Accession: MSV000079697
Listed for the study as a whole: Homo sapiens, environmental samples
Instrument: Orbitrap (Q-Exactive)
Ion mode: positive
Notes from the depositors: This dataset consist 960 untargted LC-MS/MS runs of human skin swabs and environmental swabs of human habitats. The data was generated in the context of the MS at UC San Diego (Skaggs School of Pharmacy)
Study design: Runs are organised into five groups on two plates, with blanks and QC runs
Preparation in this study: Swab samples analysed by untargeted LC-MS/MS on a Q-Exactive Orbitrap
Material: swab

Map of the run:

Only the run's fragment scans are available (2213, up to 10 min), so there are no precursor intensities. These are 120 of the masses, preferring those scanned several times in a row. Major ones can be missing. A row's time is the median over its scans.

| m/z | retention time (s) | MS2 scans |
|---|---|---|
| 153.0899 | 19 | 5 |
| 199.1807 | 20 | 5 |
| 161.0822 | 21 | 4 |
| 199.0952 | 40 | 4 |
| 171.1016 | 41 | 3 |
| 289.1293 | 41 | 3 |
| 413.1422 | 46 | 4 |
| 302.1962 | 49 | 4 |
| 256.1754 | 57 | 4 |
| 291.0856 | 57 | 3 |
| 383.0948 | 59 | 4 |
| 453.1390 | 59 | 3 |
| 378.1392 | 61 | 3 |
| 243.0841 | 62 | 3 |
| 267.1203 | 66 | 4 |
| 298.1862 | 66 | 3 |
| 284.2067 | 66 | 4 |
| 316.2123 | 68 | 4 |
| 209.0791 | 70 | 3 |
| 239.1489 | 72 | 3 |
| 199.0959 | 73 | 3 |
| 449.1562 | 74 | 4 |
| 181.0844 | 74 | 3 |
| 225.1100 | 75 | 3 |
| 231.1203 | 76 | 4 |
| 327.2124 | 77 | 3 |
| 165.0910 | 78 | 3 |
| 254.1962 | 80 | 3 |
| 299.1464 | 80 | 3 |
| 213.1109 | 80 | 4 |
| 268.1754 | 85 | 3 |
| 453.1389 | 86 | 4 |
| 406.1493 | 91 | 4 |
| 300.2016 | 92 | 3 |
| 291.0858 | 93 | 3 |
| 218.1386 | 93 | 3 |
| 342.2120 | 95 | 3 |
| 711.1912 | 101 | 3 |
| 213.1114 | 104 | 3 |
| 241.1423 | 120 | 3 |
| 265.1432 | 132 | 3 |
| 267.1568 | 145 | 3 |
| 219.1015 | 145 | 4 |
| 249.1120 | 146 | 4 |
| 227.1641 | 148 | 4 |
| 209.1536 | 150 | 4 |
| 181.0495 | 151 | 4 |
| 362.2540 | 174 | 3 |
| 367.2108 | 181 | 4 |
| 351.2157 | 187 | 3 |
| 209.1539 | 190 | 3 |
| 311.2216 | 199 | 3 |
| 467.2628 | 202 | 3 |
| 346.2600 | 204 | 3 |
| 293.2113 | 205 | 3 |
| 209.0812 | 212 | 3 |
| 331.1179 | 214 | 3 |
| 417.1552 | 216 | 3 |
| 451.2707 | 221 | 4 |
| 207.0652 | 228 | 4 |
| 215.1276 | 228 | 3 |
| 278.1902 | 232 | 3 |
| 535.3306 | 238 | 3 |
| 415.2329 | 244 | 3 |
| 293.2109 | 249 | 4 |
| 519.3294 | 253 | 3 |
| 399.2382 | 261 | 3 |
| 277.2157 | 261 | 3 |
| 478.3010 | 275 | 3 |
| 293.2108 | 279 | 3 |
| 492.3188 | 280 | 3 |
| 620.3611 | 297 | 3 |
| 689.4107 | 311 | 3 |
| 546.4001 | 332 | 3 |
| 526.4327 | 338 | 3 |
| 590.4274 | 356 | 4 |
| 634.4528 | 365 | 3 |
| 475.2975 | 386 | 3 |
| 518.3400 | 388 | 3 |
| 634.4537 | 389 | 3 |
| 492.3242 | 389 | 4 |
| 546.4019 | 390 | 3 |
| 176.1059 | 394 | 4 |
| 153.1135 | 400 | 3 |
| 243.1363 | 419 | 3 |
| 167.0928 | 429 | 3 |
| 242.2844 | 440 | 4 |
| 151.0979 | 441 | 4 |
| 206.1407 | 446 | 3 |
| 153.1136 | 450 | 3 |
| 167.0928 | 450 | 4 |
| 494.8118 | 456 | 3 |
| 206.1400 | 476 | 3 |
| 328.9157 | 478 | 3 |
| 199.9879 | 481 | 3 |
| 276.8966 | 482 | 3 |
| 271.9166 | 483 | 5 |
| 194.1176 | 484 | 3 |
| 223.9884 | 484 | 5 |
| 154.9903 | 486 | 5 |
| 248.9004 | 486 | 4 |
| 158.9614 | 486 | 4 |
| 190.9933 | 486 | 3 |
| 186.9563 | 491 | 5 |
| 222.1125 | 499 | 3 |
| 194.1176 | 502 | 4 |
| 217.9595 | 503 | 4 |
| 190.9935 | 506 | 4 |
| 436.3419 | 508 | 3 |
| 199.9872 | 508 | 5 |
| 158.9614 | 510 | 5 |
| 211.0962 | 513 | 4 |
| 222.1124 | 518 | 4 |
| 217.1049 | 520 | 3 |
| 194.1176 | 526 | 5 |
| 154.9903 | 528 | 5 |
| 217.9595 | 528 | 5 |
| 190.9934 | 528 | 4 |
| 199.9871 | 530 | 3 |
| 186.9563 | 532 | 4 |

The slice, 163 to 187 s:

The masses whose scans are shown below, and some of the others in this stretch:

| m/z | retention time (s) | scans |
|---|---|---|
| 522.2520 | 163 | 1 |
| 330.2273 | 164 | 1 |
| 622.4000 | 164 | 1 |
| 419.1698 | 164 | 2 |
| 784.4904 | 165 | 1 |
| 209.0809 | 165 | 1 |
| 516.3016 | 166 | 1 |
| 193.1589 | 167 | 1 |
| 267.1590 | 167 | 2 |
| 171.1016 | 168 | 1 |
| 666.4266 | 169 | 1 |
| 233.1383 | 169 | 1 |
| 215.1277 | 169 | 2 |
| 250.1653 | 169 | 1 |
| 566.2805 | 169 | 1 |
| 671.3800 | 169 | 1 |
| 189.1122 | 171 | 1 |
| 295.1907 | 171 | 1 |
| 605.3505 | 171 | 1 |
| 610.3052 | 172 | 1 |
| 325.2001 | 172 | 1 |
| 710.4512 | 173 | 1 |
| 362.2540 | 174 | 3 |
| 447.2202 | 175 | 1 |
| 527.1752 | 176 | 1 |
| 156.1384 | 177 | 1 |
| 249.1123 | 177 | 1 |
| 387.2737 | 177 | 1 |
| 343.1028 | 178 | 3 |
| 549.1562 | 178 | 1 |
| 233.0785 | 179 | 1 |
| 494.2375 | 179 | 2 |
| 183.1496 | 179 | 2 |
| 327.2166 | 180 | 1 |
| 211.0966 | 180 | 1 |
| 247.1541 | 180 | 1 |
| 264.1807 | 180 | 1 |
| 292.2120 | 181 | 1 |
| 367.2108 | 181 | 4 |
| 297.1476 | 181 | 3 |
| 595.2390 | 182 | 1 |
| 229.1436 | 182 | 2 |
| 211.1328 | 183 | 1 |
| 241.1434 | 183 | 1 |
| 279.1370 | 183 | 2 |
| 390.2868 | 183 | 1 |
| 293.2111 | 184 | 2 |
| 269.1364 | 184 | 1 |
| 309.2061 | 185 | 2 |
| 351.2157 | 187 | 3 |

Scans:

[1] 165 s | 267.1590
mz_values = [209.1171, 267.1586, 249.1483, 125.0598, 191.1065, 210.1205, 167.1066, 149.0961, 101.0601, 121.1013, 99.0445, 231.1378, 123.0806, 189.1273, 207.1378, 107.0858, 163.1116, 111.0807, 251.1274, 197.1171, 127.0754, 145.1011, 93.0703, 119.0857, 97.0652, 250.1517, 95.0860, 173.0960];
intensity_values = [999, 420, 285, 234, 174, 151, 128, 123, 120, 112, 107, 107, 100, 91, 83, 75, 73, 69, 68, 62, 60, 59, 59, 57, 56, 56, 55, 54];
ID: The ion is C15H23O4+. Estimated probability 1.00.
Peaks:
- 267.1586 C15H23O4+ (precursor)
- 251.1274 C14H19O4+ loss of CH4
- 249.1483 C15H21O3+ loss of H2O
- 231.1378 C15H19O2+ loss of 2 H2O
- 209.1171 C12H17O3+ loss of C3H6O
- 207.1378 C13H19O2+ loss of C2H4O2
- 197.1171 C11H17O3+ loss of C4H6O
- 191.1065 C12H15O2+ loss of C3H8O2
- 189.1273 C13H17O+ loss of C2H6O3
- 173.0960 C12H13O+
- 167.1066 C10H15O2+
- 163.1116 C11H15O+
- 149.0961 C10H13O+
- 145.1011 C11H13+
- 127.0754 C7H11O2+
- 125.0598 C7H9O2+
- 121.1013 C9H13+
- 119.0857 C9H11+
- 111.0807 C7H11O+
- 107.0858 C8H11+
- 101.0601 C5H9O2+
- 99.0445 C5H7O2+
- 97.0652 C6H9O+
- 95.0860 C7H11+
- 93.0703 C7H9+

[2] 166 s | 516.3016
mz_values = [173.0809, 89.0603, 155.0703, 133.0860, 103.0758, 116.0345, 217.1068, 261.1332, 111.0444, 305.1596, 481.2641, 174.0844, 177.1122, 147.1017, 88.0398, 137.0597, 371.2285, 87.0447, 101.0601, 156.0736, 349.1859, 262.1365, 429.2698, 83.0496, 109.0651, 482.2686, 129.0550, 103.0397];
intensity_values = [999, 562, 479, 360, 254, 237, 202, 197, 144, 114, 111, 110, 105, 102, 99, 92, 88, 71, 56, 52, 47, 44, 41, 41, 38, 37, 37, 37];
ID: The ion is C22H46NO12+. Estimated probability 0.97.
Peaks:
- 481.2641 C22H41O11+ loss of H2O + NH3
- 429.2698 C19H41O10+ loss of C3H5NO2
- 371.2285 C16H35O9+
- 261.1332 C12H21O6+
- 217.1068 C10H17O5+
- 177.1122 C8H17O4+
- 173.0809 C8H13O4+
- 155.0703 C8H11O3+
- 147.1017 C7H15O3+
- 137.0597 C8H9O2+
- 111.0444 C6H7O2+
- 103.0758 C5H11O2+
- 101.0601 C5H9O2+
- 89.0603 C4H9O2+
- 87.0447 C4H7O2+
- 83.0496 C5H7O+

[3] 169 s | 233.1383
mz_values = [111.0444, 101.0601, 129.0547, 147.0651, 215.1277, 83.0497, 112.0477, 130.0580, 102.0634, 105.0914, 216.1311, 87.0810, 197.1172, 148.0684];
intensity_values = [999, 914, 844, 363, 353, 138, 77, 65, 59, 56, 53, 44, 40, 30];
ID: C11H21O5+; most likely C11H20O5 as [M+H]+. No structure assigned. Estimated probability 1.00.
Peaks:
- 215.1277 C11H19O4+ loss of H2O
- 197.1172 C11H17O3+ loss of 2 H2O
- 147.0651 C6H11O4+ loss of C5H10O
- 129.0547 C6H9O3+
- 111.0444 C6H7O2+
- 105.0914 C5H13O2+
- 101.0601 C5H9O2+
- 87.0810 C5H11O+
- 83.0497 C5H7O+
Structure candidates for C11H20O5 [M+H]+, most likely first:
- neopentyl glycol adipate, CC(C)(CO)COC(=O)CCCCC(=O)O (0.44)
- 6-(3-hydroxypentoxy)-6-oxohexanoic acid, CCC(O)CCOC(=O)CCCCC(=O)O (0.04)
- something else (0.52)

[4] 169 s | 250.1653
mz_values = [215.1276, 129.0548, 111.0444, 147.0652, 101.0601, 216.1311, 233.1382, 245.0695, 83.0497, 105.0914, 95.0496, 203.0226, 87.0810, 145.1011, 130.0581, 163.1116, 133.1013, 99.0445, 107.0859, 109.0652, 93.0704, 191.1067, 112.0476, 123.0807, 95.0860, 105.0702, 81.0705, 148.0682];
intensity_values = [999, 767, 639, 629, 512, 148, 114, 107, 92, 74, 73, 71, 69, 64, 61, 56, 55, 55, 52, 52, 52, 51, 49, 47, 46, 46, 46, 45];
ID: Comes out with scan 3, and together they fit one molecule, C11H20O5, as [M+H]+ there and [M+NH4]+ here. [M+NH4]+ of C11H20O5; best candidate, uncertain: neopentyl glycol adipate, CC(C)(CO)COC(=O)CCCCC(=O)O. Estimated probability 0.60.
Peaks:
- 233.1382 C11H21O5+ loss of NH3
- 215.1276 C11H19O4+ loss of H2O + NH3
- 147.0652 C6H11O4+
- 129.0548 C6H9O3+
- 111.0444 C6H7O2+
- 109.0652 C7H9O+
- 107.0859 C8H11+
- 105.0914 C5H13O2+
- 105.0702 C8H9+
- 101.0601 C5H9O2+
- 99.0445 C5H7O2+
- 95.0860 C7H11+
- 95.0496 C6H7O+
- 93.0704 C7H9+
- 87.0810 C5H11O+
- 83.0497 C5H7O+
- 81.0705 C6H9+
Structure candidates for C11H20O5 [M+NH4]+, most likely first:
- neopentyl glycol adipate, CC(C)(CO)COC(=O)CCCCC(=O)O (0.60)
- 6-(2-hydroxypentoxy)-6-oxohexanoic acid, CCCC(O)COC(=O)CCCCC(=O)O (0.04)
- 6-(3-hydroxypentoxy)-6-oxohexanoic acid, CCC(O)CCOC(=O)CCCCC(=O)O (0.04)
- 6-(5-hydroxypentoxy)-6-oxohexanoic acid, O=C(O)CCCCC(=O)OCCCCCO (0.03)
- something else (0.29)

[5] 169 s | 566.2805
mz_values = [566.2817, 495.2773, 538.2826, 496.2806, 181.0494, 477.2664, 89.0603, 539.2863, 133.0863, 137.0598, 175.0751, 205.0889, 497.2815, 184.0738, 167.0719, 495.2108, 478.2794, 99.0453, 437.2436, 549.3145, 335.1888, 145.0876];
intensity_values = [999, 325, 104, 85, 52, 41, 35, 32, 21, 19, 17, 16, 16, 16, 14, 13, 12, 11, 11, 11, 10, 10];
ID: Small ions: 89.0603 C4H9O2+.

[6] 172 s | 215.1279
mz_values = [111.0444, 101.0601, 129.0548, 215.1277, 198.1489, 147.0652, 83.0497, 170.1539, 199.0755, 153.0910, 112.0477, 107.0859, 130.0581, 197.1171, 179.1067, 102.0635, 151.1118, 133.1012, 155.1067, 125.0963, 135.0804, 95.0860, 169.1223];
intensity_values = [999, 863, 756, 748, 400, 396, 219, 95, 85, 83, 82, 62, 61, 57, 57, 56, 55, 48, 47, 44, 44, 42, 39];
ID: Elutes with scan 4, and the two masses fit one molecule, C11H20O5, as [M+NH4]+ there and [M+H-H2O]+ here. That would make the ion C11H19O4+.
Peaks:
- 215.1277 C11H19O4+ (precursor)
- 197.1171 C11H17O3+ loss of H2O
- 179.1067 C11H15O2+ loss of 2 H2O
- 155.1067 C9H15O2+ loss of C2H4O2
- 153.0910 C9H13O2+ loss of C2H6O2
- 151.1118 C10H15O+ loss of CH2O2 + H2O
- 147.0652 C6H11O4+ loss of C5H8
- 129.0548 C6H9O3+ loss of C5H10O
- 111.0444 C6H7O2+
- 107.0859 C8H11+
- 101.0601 C5H9O2+
- 95.0860 C7H11+
- 83.0497 C5H7O+

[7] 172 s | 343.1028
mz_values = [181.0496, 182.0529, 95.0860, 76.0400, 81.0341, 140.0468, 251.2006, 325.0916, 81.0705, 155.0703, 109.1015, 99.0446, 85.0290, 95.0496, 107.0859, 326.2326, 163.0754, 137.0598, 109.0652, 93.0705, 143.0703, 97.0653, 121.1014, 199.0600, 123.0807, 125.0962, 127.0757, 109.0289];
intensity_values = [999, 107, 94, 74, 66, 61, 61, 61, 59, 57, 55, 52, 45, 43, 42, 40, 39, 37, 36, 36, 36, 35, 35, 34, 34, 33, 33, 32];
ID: The ion is C15H19O9+. Estimated probability 0.93.
Peaks:
- 325.0916 C15H17O8+ loss of H2O
- 181.0496 C9H9O4+
- 155.0703 C8H11O3+
- 109.1015 C8H13+
- 107.0859 C8H11+
- 99.0446 C5H7O2+
- 95.0860 C7H11+
- 95.0496 C6H7O+
- 85.0290 C4H5O2+
- 81.0705 C6H9+
- 81.0341 C5H5O+

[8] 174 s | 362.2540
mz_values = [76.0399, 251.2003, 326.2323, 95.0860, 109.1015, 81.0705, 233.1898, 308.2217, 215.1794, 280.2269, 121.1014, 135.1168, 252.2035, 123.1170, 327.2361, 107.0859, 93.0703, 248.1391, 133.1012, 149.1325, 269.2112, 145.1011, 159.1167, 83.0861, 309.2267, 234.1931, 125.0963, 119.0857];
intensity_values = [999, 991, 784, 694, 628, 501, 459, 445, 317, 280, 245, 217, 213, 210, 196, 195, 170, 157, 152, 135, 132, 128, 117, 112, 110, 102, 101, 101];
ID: C18H36NO6+; most likely C18H35NO6 as [M+H]+. No structure assigned. Estimated probability 0.98.
Peaks:
- 326.2323 C18H32NO4+ loss of 2 H2O
- 308.2217 C18H30NO3+ loss of 3 H2O
- 280.2269 C17H30NO2+
- 269.2112 C16H29O3+ loss of C2H7NO3
- 251.2003 C16H27O2+
- 233.1898 C16H25O+
- 215.1794 C16H23+
- 159.1167 C12H15+
- 149.1325 C11H17+
- 145.1011 C11H13+
- 135.1168 C10H15+
- 123.1170 C9H15+
- 121.1014 C9H13+
- 119.0857 C9H11+
- 109.1015 C8H13+
- 107.0859 C8H11+
- 95.0860 C7H11+
- 93.0703 C7H9+
- 83.0861 C6H11+
- 81.0705 C6H9+
- 76.0399 C2H6NO2+
Structure candidates for C18H35NO6 [M+H]+, most likely first:
- O=C(O)CNC(=O)CCCCCCCC(O)C(O)CCCCCCO (in silico) (0.16)
- something else (0.84)

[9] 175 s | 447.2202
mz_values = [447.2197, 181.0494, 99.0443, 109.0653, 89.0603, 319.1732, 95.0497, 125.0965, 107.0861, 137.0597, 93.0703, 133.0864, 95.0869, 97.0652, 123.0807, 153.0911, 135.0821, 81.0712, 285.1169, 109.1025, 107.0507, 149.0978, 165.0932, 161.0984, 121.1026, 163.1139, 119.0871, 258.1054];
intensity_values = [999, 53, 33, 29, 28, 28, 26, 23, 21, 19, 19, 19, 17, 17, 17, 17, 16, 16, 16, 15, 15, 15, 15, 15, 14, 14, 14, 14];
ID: Small ions: 109.0653 C7H9O+, 107.0861 C8H11+, 99.0443 C5H7O2+, 97.0652 C6H9O+, 95.0497 C6H7O+, 93.0703 C7H9+, 89.0603 C4H9O2+. Often a marker: 89.0603 (polyethylene glycol unit); isomers are possible. Ranked ion formulas (unconfirmed): C25H35O5S+, score 0.23.

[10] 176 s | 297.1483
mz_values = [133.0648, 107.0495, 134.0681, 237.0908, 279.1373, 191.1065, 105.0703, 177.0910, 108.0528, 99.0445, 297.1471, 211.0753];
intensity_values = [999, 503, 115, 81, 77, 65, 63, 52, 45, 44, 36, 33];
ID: Level 3: related to the [M+H-H2O]+ ion of Enterolactone, O=C1OCC(Cc2cccc(O)c2)C1Cc1cccc(O)c1, with +CH4 (+16.0313 Da). (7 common, 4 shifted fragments) That gives C19H21O3+. The link is tentative.
Peaks:
- 297.1471 C19H21O3+ (precursor)
- 279.1373 C19H19O2+ loss of H2O
- 133.0648 C9H9O+
- 107.0495 C7H7O+
- 105.0703 C8H9+

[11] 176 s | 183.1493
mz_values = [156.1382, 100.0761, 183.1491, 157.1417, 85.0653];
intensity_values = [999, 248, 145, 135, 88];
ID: C10H19N2O+; most likely C10H18N2O as [M+H]+. No structure assigned. Estimated probability 0.99.
Peaks:
- 183.1491 C10H19N2O+ (precursor)
- 156.1382 C9H18NO+ loss of HCN
- 100.0761 C5H10NO+ loss of C5H9N
- 85.0653 C5H9O+ loss of C5H10N2

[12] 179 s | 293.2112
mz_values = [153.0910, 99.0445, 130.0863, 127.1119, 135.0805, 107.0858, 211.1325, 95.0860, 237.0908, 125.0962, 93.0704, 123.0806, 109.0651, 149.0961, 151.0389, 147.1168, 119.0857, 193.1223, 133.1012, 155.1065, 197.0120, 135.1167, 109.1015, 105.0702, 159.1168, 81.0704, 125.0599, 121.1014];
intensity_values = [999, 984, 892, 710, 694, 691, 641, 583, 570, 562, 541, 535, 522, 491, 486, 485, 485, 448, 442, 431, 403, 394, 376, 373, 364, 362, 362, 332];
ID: C18H29O3+; most likely C18H28O3 as [M+H]+. No structure assigned. Estimated probability 0.92.
Peaks:
- 211.1325 C12H19O3+ loss of C6H10
- 193.1223 C12H17O2+
- 159.1168 C12H15+
- 155.1065 C9H15O2+
- 153.0910 C9H13O2+
- 151.0389 C8H7O3+
- 149.0961 C10H13O+
- 147.1168 C11H15+
- 135.1167 C10H15+
- 127.1119 C8H15O+
- 125.0599 C7H9O2+
- 121.1014 C9H13+
- 119.0857 C9H11+
- 109.1015 C8H13+
- 109.0651 C7H9O+
- 107.0858 C8H11+
- 105.0702 C8H9+
- 99.0445 C5H7O2+
- 95.0860 C7H11+
- 93.0704 C7H9+
- 81.0704 C6H9+

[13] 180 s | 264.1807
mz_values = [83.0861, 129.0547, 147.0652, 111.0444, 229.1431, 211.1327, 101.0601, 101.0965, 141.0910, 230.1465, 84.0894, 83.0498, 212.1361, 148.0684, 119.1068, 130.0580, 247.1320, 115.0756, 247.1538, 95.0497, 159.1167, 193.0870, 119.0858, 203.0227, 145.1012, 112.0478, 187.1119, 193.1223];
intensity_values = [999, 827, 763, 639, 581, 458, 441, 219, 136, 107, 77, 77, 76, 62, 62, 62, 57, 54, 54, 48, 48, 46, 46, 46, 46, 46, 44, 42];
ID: C12H26NO5+; most likely C12H22O5 as [M+NH4]+. No structure assigned. Estimated probability 1.00.
Peaks:
- 247.1538 C12H23O5+ loss of NH3
- 229.1431 C12H21O4+ loss of H2O + NH3
- 211.1327 C12H19O3+ loss of 2 H2O + NH3
- 193.1223 C12H17O2+
- 147.0652 C6H11O4+
- 145.1012 C11H13+
- 141.0910 C8H13O2+
- 129.0547 C6H9O3+
- 119.1068 C6H15O2+
- 119.0858 C9H11+
- 115.0756 C6H11O2+
- 111.0444 C6H7O2+
- 101.0965 C6H13O+
- 101.0601 C5H9O2+
- 95.0497 C6H7O+
- 83.0861 C6H11+
- 83.0498 C5H7O+

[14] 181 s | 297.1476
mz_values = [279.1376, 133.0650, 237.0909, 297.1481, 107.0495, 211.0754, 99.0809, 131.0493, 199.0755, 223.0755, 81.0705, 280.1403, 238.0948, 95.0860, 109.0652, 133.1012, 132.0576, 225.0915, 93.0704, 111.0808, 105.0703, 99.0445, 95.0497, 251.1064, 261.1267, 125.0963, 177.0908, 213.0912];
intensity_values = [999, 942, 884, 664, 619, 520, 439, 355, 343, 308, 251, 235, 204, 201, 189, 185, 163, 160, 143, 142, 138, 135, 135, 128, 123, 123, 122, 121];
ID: C19H21O3+; most likely C19H20O3 as [M+H]+. No structure assigned. Estimated probability 0.95.
Peaks:
- 297.1481 C19H21O3+ (precursor)
- 279.1376 C19H19O2+ loss of H2O
- 261.1267 C19H17O+ loss of 2 H2O
- 251.1064 C17H15O2+ loss of C2H6O
- 237.0909 C16H13O2+ loss of C3H8O
- 225.0915 C15H13O2+ loss of C4H8O
- 223.0755 C15H11O2+ loss of C4H10O
- 213.0912 C14H13O2+ loss of C5H8O
- 211.0754 C14H11O2+ loss of C5H10O
- 199.0755 C13H11O2+ loss of C6H10O
- 177.0908 C11H13O2+
- 133.0650 C9H9O+
- 132.0576 C9H8O+•
- 131.0493 C9H7O+
- 111.0808 C7H11O+
- 109.0652 C7H9O+
- 107.0495 C7H7O+
- 105.0703 C8H9+
- 99.0809 C6H11O+
- 99.0445 C5H7O2+
- 95.0860 C7H11+
- 95.0497 C6H7O+
- 93.0704 C7H9+
- 81.0705 C6H9+

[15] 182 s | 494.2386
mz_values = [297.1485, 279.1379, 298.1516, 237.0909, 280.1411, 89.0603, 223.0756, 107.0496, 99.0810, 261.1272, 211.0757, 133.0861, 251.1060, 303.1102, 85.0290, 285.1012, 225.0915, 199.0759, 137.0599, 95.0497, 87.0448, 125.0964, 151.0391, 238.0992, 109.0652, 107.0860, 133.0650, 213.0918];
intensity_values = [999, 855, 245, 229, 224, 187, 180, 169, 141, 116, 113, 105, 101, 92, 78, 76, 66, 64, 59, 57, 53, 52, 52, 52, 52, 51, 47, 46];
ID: C25H36NO9+; most likely C25H32O9 as [M+NH4]+. No structure assigned. Estimated probability 0.98.
Peaks:
- 297.1485 C19H21O3+
- 261.1272 C19H17O+
- 251.1060 C17H15O2+
- 237.0909 C16H13O2+
- 225.0915 C15H13O2+
- 223.0756 C15H11O2+
- 213.0918 C14H13O2+
- 211.0757 C14H11O2+
- 199.0759 C13H11O2+
- 151.0391 C8H7O3+
- 137.0599 C8H9O2+
- 133.0650 C9H9O+
- 109.0652 C7H9O+
- 107.0860 C8H11+
- 107.0496 C7H7O+
- 99.0810 C6H11O+
- 95.0497 C6H7O+
- 89.0603 C4H9O2+
- 87.0448 C4H7O2+
- 85.0290 C4H5O2+

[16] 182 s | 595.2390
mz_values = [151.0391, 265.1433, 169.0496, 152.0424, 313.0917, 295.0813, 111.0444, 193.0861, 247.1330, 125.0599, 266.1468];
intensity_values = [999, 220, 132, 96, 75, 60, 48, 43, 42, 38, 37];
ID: Ion formula probably C29H39O13+. Estimated probability 0.81.
Peaks:
- 313.0917 C14H17O8+
- 295.0813 C14H15O7+
- 265.1433 C15H21O4+
- 247.1330 C15H19O3+
- 193.0861 C11H13O3+
- 169.0496 C8H9O4+
- 151.0391 C8H7O3+
- 111.0444 C6H7O2+

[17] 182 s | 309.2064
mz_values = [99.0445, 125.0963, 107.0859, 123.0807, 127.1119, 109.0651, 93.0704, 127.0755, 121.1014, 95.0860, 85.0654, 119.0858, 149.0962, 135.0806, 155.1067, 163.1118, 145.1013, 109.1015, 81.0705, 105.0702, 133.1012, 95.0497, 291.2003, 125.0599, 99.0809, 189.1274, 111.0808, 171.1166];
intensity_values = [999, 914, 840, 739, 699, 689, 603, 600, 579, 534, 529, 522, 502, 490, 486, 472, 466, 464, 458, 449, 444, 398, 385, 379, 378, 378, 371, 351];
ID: The ion is C18H29O4+. Estimated probability 1.00.
Peaks:
- 189.1274 C13H17O+
- 163.1118 C11H15O+
- 155.1067 C9H15O2+
- 149.0962 C10H13O+
- 145.1013 C11H13+
- 127.1119 C8H15O+
- 127.0755 C7H11O2+
- 125.0599 C7H9O2+
- 121.1014 C9H13+
- 119.0858 C9H11+
- 111.0808 C7H11O+
- 109.1015 C8H13+
- 109.0651 C7H9O+
- 107.0859 C8H11+
- 105.0702 C8H9+
- 99.0809 C6H11O+
- 99.0445 C5H7O2+
- 95.0860 C7H11+
- 95.0497 C6H7O+
- 93.0704 C7H9+
- 85.0654 C5H9O+
- 81.0705 C6H9+

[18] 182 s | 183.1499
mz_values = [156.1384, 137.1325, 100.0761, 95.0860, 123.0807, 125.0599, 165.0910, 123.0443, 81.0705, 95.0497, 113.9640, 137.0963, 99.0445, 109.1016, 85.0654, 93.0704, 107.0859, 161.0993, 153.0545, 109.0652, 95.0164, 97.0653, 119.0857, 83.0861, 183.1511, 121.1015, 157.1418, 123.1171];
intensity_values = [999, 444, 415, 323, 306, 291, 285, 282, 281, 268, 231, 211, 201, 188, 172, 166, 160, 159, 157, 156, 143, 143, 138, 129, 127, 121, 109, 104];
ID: C10H19N2O+; most likely C10H18N2O as [M+H]+. No structure assigned. A better scan would help confirm this. Estimated probability 0.72.
Peaks:
- 183.1511 C10H19N2O+ (precursor)
- 156.1384 C9H18NO+ loss of HCN
- 137.0963 C9H13O+ loss of CH6N2
- 123.1171 C9H15+ loss of CH4N2O
- 121.1015 C9H13+ loss of CH6N2O
- 119.0857 C9H11+
- 109.1016 C8H13+ loss of C2H6N2O
- 109.0652 C7H9O+ loss of C3H10N2
- 107.0859 C8H11+ loss of C2H8N2O
- 100.0761 C5H10NO+ loss of C5H9N
- 97.0653 C6H9O+ loss of C4H10N2
- 95.0860 C7H11+ loss of C3H8N2O
- 95.0497 C6H7O+ loss of C4H12N2
- 93.0704 C7H9+ loss of C3H10N2O
- 85.0654 C5H9O+ loss of C5H10N2
- 83.0861 C6H11+
- 81.0705 C6H9+

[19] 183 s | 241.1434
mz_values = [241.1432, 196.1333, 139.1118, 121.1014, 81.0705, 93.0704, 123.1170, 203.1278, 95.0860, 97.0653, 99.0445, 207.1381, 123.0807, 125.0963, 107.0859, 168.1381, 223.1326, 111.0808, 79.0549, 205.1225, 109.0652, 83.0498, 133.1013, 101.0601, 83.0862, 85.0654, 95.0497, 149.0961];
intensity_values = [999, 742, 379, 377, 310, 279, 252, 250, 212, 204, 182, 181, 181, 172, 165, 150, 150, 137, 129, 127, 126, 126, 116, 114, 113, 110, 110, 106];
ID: Ion formula probably C13H21O4+. Estimated probability 0.87.
Peaks:
- 241.1432 C13H21O4+ (precursor)
- 223.1326 C13H19O3+ loss of H2O
- 205.1225 C13H17O2+ loss of 2 H2O
- 203.1278 C10H19O4+ loss of C3H2
- 149.0961 C10H13O+ loss of C3H8O3
- 139.1118 C9H15O+
- 123.1170 C9H15+
- 121.1014 C9H13+
- 111.0808 C7H11O+
- 109.0652 C7H9O+
- 107.0859 C8H11+
- 101.0601 C5H9O2+
- 99.0445 C5H7O2+
- 97.0653 C6H9O+
- 95.0860 C7H11+
- 95.0497 C6H7O+
- 93.0704 C7H9+
- 85.0654 C5H9O+
- 83.0862 C6H11+
- 83.0498 C5H7O+
- 81.0705 C6H9+
- 79.0549 C6H7+
Structure candidates for C13H20O4 [M+H]+, most likely first:
- bis(prop-2-enyl) heptanedioate, C=CCOC(=O)CCCCCC(=O)OCC=C (0.04)
- C#CCOC(=O)CCCCCCCCC(=O)O (in silico) (0.03)
- 9-acetyloxynona-2,7-dienyl acetate, CC(=O)OCC=CCCCC=CCOC(C)=O (0.03)
- something else (0.90)

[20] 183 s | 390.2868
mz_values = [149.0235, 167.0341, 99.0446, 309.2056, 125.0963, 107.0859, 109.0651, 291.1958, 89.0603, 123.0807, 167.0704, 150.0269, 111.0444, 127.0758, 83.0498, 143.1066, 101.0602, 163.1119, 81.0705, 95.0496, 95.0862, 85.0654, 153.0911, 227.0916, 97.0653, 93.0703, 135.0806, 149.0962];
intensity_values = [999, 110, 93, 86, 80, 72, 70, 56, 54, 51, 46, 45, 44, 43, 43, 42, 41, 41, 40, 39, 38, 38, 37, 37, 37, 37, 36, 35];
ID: Small ions: 109.0651 C7H9O+, 107.0859 C8H11+, 99.0446 C5H7O2+, 89.0603 C4H9O2+.

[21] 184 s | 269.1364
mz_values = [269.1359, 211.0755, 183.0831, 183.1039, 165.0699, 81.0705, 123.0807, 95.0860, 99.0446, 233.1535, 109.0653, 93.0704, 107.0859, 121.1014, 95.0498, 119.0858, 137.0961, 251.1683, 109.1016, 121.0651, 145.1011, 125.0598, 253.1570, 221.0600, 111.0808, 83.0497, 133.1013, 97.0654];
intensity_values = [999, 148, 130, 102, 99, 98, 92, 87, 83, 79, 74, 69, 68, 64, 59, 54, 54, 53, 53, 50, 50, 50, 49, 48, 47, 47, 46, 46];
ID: Elutes with scan 13, and together they fit one molecule, C12H22O5, as [M+NH4]+ there and [M+Na]+ here. That would make the ion C12H22NaO5+.
Peaks:
- 269.1359 C12H22NaO5+ (precursor)
- 145.1011 C11H13+
- 137.0961 C9H13O+
- 125.0598 C7H9O2+
- 121.1014 C9H13+
- 121.0651 C8H9O+
- 119.0858 C9H11+
- 111.0808 C7H11O+
- 109.1016 C8H13+
- 109.0653 C7H9O+
- 107.0859 C8H11+
- 99.0446 C5H7O2+
- 97.0654 C6H9O+
- 95.0860 C7H11+
- 95.0498 C6H7O+
- 93.0704 C7H9+
- 83.0497 C5H7O+
- 81.0705 C6H9+

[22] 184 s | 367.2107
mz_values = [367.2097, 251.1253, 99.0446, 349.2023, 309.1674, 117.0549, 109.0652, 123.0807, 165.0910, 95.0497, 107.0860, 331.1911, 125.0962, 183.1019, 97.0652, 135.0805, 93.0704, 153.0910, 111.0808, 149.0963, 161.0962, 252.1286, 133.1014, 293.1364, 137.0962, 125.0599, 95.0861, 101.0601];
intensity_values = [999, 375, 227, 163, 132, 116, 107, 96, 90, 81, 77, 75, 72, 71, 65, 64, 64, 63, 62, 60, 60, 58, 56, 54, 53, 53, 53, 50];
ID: Reads as magnesium adduct ion (MgC16H36O5Cl+). Estimated probability 0.67.

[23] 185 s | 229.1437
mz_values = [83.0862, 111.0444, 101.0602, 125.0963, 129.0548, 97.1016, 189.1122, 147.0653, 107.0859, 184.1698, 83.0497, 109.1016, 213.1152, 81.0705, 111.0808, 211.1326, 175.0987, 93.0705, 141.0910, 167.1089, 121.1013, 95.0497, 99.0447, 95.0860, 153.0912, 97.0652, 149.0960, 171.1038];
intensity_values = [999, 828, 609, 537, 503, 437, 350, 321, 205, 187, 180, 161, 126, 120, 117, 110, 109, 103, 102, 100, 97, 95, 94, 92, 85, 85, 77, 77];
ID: Elutes with scan 13, and the two masses fit one molecule, C12H22O5, as [M+NH4]+ there and [M+H-H2O]+ here. The ion is then C12H21O4+.
Peaks:
- 211.1326 C12H19O3+ loss of H2O
- 189.1122 C9H17O4+ loss of C3H4
- 153.0912 C9H13O2+ loss of C3H8O2
- 149.0960 C10H13O+
- 147.0653 C6H11O4+ loss of C6H10
- 141.0910 C8H13O2+ loss of C4H8O2
- 129.0548 C6H9O3+
- 121.1013 C9H13+
- 111.0808 C7H11O+
- 111.0444 C6H7O2+
- 109.1016 C8H13+
- 107.0859 C8H11+
- 101.0602 C5H9O2+
- 99.0447 C5H7O2+
- 97.1016 C7H13+
- 97.0652 C6H9O+
- 95.0860 C7H11+
- 95.0497 C6H7O+
- 93.0705 C7H9+
- 83.0862 C6H11+
- 83.0497 C5H7O+
- 81.0705 C6H9+
Structure candidates for C12H20O4 [M+H]+, most likely first:
- 1,8-dioxacyclotetradecane-2,7-dione, O=C1CCCCC(=O)OCCCCCCO1 (0.10)
- 2-pentyl-1,3-dioxonane-4,9-dione, CCCCCC1OC(=O)CCCCC(=O)O1 (0.07)
- something else (0.83)

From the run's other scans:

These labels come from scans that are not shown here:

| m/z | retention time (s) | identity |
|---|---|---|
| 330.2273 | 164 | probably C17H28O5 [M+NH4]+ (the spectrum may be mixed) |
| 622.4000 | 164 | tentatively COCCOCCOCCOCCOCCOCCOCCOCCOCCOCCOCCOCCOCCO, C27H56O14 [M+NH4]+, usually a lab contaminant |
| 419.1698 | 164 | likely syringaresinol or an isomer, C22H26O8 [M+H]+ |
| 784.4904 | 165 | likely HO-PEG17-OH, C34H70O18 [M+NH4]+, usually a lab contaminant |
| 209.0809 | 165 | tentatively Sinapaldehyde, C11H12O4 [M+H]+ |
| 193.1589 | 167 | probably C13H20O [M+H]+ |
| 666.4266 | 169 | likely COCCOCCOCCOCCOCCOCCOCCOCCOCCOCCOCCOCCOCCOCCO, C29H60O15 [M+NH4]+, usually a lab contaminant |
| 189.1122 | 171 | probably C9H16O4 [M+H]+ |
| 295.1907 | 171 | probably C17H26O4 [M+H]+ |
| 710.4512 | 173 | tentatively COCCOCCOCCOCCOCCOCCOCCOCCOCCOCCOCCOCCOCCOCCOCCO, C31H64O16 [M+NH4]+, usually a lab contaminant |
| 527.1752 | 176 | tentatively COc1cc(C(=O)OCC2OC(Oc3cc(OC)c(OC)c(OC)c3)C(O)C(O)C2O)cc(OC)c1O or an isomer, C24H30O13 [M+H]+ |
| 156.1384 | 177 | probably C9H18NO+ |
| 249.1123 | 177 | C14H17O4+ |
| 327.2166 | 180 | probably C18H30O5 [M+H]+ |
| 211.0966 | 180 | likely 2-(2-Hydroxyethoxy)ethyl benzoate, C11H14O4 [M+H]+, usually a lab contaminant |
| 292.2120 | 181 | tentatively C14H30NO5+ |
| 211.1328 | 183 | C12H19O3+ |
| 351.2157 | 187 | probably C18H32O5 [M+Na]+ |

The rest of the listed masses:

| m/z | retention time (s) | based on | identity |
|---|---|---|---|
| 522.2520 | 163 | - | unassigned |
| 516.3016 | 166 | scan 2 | C22H46NO12+ |
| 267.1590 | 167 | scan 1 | C15H23O4+ |
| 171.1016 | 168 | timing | probably [M+H-H2O]+ of the molecule that gives 189.1122 (C9H16O4) |
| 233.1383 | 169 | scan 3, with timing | probably [M+H]+ of the molecule that gives 250.1653 (tentatively neopentyl glycol adipate), usually a lab contaminant |
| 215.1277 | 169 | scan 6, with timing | probably [M+H-H2O]+ of the molecule that gives 250.1653 (tentatively neopentyl glycol adipate), usually a lab contaminant |
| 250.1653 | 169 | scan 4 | tentatively neopentyl glycol adipate, C11H20O5 [M+NH4]+, usually a lab contaminant |
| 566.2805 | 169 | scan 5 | unassigned |
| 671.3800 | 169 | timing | probably [M+Na]+ of the molecule that gives 666.4266 (likely COCCOCCOCCOCCOCCOCCOCCOCCOCCOCCOCCOCCOCCOCCO), usually a lab contaminant |
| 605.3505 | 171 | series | likely a PEG-type polymer or detergent, in a series 44.026 Da apart in neutral mass |
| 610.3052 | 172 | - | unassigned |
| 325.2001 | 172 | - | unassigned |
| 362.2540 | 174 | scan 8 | probably C18H35NO6 [M+H]+ |
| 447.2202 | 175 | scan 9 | unassigned |
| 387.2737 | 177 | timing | probably [2M+Na]+ of the molecule that gives 183.1496 (C10H18N2O) |
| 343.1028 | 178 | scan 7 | C15H19O9+ |
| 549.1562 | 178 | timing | probably [M+Na]+ of the molecule that gives 527.1752 (C24H30O13) |
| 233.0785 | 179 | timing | probably [M+Na]+ of the molecule that gives 211.0966 (likely 2-(2-Hydroxyethoxy)ethyl benzoate), usually a lab contaminant |
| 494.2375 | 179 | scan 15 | probably C25H32O9 [M+NH4]+ |
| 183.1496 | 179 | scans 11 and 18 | probably C10H18N2O [M+H]+ |
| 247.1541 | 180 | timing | probably [M+H]+ of the molecule that gives 264.1807 (C12H22O5) |
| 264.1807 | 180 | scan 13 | probably C12H22O5 [M+NH4]+ |
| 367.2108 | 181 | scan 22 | probably a magnesium adduct ion |
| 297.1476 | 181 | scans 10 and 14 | probably C19H20O3 [M+H]+ |
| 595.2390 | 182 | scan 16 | tentatively C29H39O13+ |
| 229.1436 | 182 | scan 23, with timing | probably [M+H-H2O]+ of the molecule that gives 264.1807 (C12H22O5) |
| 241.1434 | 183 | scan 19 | tentatively C13H21O4+ |
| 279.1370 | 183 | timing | probably [M+H-H2O]+ of the molecule that gives 297.1476 (C19H20O3) |
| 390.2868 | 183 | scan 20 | unassigned |
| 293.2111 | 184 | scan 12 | probably C18H28O3 [M+H]+ |
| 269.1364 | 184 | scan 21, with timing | probably [M+Na]+ of the molecule that gives 264.1807 (C12H22O5) |
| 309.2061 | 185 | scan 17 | C18H29O4+ |

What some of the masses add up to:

- At 169 s, 2 masses probably come from one molecule, likely COCCOCCOCCOCCOCCOCCOCCOCCOCCOCCOCCOCCOCCOCCO (C29H60O15), usually a lab contaminant: 666.4266 [M+NH4]+ and 671.3800 [M+Na]+.
- At 169 s, 3 masses probably come from one molecule, tentatively neopentyl glycol adipate (C11H20O5), usually a lab contaminant: 250.1653 [M+NH4]+, 233.1383 [M+H]+ and 215.1277 [M+H-H2O]+.
- At 171 s, 2 masses probably come from one molecule, C9H16O4: 189.1122 [M+H]+ and 171.1016 [M+H-H2O]+.
- At 176 s, 2 masses probably come from one molecule, tentatively COc1cc(C(=O)OCC2OC(Oc3cc(OC)c(OC)c(OC)c3)C(O)C(O)C2O)cc(OC)c1O or an isomer (C24H30O13): 527.1752 [M+H]+ and 549.1562 [M+Na]+.
- At 179 s, 2 masses probably come from one molecule, C10H18N2O: 183.1496 [M+H]+ and 387.2737 [2M+Na]+.
- At 180 s, 2 masses probably come from one molecule, likely 2-(2-Hydroxyethoxy)ethyl benzoate (C11H14O4), usually a lab contaminant: 211.0966 [M+H]+ and 233.0785 [M+Na]+.
- At 180 s, 4 masses probably come from one molecule, C12H22O5: 264.1807 [M+NH4]+, 247.1541 [M+H]+, 269.1364 [M+Na]+ and 229.1436 [M+H-H2O]+.
- At 181 s, 2 masses probably come from one molecule, C19H20O3: 297.1476 [M+H]+ and 279.1370 [M+H-H2O]+.